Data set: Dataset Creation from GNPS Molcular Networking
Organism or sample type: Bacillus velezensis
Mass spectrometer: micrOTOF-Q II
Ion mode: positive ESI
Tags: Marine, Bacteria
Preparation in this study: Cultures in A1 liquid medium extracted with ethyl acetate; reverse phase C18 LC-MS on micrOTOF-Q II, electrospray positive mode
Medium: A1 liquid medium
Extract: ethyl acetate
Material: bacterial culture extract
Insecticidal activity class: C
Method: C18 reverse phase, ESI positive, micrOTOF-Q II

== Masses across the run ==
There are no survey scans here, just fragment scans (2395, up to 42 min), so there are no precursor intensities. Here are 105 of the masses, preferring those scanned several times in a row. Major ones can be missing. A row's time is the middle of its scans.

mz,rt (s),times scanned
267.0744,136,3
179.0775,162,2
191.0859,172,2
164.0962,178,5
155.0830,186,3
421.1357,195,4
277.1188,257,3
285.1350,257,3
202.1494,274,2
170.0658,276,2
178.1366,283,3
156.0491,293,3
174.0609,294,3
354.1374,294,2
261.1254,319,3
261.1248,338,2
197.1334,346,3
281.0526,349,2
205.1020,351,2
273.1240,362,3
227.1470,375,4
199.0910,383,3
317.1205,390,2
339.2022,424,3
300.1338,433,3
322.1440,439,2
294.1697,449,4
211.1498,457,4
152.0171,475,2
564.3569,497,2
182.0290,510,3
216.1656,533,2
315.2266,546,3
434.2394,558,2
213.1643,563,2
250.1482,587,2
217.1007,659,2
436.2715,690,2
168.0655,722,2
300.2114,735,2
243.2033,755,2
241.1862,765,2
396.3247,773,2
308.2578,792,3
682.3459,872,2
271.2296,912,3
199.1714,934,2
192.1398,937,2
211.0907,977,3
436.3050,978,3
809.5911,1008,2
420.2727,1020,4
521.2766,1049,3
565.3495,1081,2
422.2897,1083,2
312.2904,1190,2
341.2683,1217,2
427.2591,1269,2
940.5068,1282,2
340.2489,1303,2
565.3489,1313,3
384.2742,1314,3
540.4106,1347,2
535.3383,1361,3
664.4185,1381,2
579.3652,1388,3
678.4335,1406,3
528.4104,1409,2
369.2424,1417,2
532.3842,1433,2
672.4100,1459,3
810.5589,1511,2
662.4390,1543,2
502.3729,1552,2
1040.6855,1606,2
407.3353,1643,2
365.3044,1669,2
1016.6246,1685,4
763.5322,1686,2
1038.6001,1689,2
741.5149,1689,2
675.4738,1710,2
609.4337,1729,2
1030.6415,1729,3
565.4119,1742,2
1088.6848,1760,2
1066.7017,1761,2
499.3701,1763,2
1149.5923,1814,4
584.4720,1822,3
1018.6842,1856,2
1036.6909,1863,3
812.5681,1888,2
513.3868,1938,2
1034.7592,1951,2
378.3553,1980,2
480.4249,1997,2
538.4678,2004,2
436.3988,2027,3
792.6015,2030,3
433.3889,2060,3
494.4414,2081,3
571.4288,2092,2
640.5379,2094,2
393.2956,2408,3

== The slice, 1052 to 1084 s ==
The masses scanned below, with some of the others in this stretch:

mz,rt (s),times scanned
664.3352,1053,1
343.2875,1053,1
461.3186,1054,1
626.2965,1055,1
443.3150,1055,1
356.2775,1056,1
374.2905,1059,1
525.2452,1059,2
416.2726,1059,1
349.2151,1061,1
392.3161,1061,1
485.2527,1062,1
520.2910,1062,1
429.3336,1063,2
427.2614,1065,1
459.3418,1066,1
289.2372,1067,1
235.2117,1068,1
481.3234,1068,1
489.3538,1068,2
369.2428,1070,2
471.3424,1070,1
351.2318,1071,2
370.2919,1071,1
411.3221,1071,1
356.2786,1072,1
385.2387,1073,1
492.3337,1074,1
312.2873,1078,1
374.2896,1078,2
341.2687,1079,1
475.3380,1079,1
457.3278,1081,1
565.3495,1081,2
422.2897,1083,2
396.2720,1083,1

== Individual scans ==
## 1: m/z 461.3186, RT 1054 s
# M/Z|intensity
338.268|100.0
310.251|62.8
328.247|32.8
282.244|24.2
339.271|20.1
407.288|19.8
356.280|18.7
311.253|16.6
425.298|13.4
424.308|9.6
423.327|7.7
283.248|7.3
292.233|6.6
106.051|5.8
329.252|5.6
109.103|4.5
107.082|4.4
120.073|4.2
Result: Losses from the precursor: 2 H2O to 425.298, 3 H2O to 407.288. No formula scored well. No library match.

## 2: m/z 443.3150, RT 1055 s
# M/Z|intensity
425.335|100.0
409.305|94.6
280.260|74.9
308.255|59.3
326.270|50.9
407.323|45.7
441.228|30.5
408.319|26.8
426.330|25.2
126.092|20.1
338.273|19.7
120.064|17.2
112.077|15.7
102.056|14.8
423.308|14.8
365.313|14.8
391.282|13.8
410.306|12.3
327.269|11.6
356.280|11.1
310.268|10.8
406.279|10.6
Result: Losses from the precursor: HF to 423.308. Fragments with one fitting formula: 126.092 C7H12NO+, 120.064 C4H10NO3+, 102.056 C4H8NO2+. No formula scored well. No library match.

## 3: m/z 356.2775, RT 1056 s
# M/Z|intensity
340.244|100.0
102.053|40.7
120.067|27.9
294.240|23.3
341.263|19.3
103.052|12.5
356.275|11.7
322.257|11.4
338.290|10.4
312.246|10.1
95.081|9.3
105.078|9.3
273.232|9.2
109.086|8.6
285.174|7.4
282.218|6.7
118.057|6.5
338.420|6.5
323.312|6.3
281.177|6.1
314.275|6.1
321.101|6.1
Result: Tentative composition C20H38NO4+. A better scan would help confirm this.
Peak assignments:
- 356.275 precursor
- 340.244 C19H34NO4+ (loss of CH4)
- 294.240 C18H32NO2+ (loss of C2H6O2)
- 102.053 C4H8NO2+

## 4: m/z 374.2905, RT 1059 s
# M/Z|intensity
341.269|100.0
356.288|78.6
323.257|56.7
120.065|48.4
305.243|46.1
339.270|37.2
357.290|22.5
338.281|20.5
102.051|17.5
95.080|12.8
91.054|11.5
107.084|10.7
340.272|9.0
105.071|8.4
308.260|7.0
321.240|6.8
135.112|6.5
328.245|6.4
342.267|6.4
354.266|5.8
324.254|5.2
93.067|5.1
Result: Tentative composition C20H40NO5+.

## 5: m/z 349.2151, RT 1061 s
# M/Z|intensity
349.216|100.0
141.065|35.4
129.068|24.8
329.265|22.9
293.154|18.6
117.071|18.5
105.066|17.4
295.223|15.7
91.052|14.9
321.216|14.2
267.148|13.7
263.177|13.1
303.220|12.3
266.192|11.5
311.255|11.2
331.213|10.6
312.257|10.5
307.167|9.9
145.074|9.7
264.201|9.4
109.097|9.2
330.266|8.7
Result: Losses from the precursor: CO to 321.216, C3H6 to 307.167. No formula scored well. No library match.

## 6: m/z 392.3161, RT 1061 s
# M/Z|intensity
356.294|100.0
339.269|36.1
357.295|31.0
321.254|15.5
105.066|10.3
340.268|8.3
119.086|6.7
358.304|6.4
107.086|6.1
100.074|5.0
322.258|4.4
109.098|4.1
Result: Likely formula C24H41NO3 ([M+H]+, ion C24H42NO3+).
Structure candidates for C24H41NO3 [M+H]+, most likely first:
- CC(CCC(N)=O)C1CCC2C3CCC4CC(O)CCC4(C)C3CC(O)C12C, p=24%
- CC(CCC(N)=O)C1CCC2C3C(O)CC4CC(O)CCC4(C)C3CCC12C, p=11%
- CC(CCC(N)=O)C1CCC2C3CC(O)C4CC(O)CCC4(C)C3CCC12C (in silico), p=4%
- other, p=61%
Peak assignments:
- 356.294 C24H38NO+ (loss of 2 H2O)
- 339.269 C24H35O+ (loss of 2 H2O + NH3)
- 321.254 C24H33+
- 119.086 C9H11+
- 107.086 C8H11+
- 100.074 C5H10NO+

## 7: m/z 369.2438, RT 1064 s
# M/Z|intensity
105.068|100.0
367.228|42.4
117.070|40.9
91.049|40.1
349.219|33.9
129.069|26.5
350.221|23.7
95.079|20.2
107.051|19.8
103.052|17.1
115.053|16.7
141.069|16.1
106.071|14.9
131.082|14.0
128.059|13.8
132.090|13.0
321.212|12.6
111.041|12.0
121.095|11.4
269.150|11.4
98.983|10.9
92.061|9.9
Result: Tentative composition C24H33O3+.

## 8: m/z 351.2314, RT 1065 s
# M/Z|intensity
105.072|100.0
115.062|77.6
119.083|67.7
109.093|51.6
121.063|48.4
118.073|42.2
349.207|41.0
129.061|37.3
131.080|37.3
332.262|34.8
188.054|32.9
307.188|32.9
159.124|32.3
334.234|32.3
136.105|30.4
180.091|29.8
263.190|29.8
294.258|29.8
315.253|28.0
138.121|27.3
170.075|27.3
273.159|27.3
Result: Losses from the precursor: HCl to 315.253. No formula scored well. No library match.

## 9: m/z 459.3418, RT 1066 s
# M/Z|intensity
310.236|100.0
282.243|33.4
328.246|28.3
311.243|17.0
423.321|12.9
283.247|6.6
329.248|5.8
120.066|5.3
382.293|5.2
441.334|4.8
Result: Losses from the precursor: 2 H2O to 423.321. Candidate ion formulas, none certain: C24H47N2O6+, score 0.47. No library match.

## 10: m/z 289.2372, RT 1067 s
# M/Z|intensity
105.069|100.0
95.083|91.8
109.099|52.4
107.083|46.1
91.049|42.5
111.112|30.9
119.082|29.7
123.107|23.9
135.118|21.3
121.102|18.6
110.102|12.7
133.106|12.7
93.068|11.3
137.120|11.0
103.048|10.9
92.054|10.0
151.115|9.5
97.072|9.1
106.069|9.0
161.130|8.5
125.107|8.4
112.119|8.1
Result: Likely formula C16H32O4 ([M+H]+, ion C16H33O4+).
Peak assignments:
- 135.118 C10H15+
- 121.102 C9H13+
- 109.099 C8H13+
- 105.069 C8H9+
- 95.083 C7H11+
- 93.068 C7H9+

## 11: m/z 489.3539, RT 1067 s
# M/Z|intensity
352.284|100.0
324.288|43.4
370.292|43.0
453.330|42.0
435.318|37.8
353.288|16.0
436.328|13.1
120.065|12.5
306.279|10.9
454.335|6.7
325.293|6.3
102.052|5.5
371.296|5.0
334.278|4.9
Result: Tentative composition C30H49O5+. The call may need more than this one scan. Some main peaks are unassigned, so the spectrum may be mixed.

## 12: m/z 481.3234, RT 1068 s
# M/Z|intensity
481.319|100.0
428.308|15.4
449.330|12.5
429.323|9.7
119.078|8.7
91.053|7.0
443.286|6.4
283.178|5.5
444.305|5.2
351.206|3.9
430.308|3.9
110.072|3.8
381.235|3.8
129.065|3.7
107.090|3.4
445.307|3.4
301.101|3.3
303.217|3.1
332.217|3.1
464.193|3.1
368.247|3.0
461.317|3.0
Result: Losses from the precursor: HF to 461.317. No formula scored well. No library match.

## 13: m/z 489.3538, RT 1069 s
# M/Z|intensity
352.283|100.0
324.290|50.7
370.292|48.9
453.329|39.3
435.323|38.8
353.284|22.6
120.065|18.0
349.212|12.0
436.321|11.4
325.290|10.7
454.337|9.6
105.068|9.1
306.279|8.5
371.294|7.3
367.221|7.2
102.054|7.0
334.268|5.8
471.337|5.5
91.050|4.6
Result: Losses from the precursor: 2 H2O to 453.329, 3 H2O to 435.323. Fragments with one fitting formula: 120.065 C4H10NO3+, 102.054 C4H8NO2+. Candidate ion formulas, none certain: C25H49N2O7+, score 0.19. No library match.

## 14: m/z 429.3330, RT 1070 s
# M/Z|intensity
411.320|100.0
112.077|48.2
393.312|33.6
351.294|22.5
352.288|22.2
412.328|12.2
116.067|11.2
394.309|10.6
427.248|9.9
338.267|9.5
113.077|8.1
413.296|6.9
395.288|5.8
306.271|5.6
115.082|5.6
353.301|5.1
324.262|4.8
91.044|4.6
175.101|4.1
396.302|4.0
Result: Losses from the precursor: H2O to 411.320, 2 H2O to 393.312. Fragments with one fitting formula: 112.077 C6H10NO+. No formula scored well. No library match.

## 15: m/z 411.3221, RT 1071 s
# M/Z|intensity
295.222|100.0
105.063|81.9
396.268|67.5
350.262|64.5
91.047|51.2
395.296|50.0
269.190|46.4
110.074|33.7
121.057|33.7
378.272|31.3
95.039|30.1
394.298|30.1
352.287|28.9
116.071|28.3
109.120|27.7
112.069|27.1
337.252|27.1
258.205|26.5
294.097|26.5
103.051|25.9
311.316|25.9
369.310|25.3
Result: Losses from the precursor: C2H2O to 369.310. Fragments with one fitting formula: 116.071 C5H10NO2+, 105.063 C3H9N2O2+. No formula scored well. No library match.

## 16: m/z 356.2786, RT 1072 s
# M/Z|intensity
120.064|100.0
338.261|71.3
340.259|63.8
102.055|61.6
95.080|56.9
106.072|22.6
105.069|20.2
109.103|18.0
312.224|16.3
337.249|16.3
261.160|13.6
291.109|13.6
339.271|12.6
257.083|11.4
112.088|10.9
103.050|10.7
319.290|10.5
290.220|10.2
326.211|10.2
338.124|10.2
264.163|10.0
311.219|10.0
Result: Likely formula C20H37NO4 ([M+H]+, ion C20H38NO4+).

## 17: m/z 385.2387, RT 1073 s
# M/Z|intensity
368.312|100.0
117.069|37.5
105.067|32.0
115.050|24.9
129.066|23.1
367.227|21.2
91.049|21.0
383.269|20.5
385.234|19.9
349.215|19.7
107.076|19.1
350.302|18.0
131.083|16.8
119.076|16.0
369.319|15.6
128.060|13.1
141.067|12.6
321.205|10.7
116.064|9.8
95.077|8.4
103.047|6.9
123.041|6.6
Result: Losses from the precursor: H2O to 367.227, 2 H2O to 349.215. No formula scored well. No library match.

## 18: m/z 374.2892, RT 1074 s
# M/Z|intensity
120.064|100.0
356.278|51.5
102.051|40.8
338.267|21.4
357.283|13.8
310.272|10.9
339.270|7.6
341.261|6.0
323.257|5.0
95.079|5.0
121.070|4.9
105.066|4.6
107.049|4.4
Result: Likely formula C20H39NO5 ([M+H]+, ion C20H40NO5+).
Peak assignments:
- 356.278 C20H38NO4+ (loss of H2O)
- 338.267 C20H36NO3+ (loss of 2 H2O)
- 310.272 C19H36NO2+ (loss of CH2O2 + H2O)
- 120.064 C4H10NO3+
- 107.049 C7H7O+

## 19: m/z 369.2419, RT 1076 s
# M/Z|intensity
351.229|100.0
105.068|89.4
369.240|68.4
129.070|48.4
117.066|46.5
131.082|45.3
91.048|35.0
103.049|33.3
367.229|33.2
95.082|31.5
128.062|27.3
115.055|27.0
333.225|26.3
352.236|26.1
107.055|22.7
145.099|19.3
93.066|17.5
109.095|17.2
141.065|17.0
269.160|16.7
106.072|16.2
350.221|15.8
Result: Tentative composition C24H33O3+.

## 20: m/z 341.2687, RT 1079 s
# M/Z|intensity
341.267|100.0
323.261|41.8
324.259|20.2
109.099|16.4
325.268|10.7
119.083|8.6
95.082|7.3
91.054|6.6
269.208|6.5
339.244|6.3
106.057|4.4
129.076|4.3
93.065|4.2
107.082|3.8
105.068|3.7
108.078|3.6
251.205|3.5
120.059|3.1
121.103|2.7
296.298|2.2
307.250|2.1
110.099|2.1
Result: Tentative composition C20H37O4+.

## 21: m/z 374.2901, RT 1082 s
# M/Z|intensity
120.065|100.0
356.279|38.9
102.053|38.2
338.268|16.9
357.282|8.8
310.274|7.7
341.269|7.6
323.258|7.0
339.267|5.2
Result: Likely formula C20H39NO5 ([M+H]+, ion C20H40NO5+). Class: Carboxylic acids and derivatives.
Peak assignments:
- 356.279 C20H38NO4+ (loss of H2O)
- 338.268 C20H36NO3+ (loss of 2 H2O)
- 310.274 C19H36NO2+ (loss of CH2O2 + H2O)
- 120.065 C4H10NO3+
- 102.053 C4H8NO2+

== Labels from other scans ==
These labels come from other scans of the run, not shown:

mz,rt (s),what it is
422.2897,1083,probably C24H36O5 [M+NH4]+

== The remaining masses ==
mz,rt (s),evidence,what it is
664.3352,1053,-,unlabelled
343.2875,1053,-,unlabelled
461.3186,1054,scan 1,unlabelled
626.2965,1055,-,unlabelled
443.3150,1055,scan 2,unlabelled
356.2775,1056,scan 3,tentatively C20H38NO4+
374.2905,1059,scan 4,tentatively C20H40NO5+
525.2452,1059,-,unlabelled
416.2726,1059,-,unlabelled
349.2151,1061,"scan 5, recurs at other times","unlabelled (perhaps background, or a peak's tail)"
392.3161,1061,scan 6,probably C24H41NO3 [M+H]+
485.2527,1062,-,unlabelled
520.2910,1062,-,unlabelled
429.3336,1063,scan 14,unlabelled
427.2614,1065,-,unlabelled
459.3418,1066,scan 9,unlabelled
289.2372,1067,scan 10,probably C16H32O4 [M+H]+
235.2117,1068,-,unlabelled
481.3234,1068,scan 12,unlabelled
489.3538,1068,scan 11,tentatively C30H49O5+ (the spectrum may be mixed)
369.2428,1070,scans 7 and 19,tentatively C24H33O3+
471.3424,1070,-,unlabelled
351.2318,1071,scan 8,unlabelled
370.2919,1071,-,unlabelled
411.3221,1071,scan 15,unlabelled
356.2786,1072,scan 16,probably C20H37NO4 [M+H]+
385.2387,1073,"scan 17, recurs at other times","unlabelled (perhaps background, or a peak's tail)"
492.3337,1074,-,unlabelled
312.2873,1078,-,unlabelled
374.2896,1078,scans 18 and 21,probably C20H39NO5 [M+H]+
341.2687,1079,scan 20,tentatively C20H37O4+
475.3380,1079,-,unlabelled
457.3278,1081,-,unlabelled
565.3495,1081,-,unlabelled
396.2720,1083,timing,probably [M+Na]+ of the molecule that gives 374.2896 (C20H39NO5)

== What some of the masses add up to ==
- At 1078 s, 2 masses probably come from one molecule, C20H39NO5: 374.2896 [M+H]+ and 396.2720 [M+Na]+.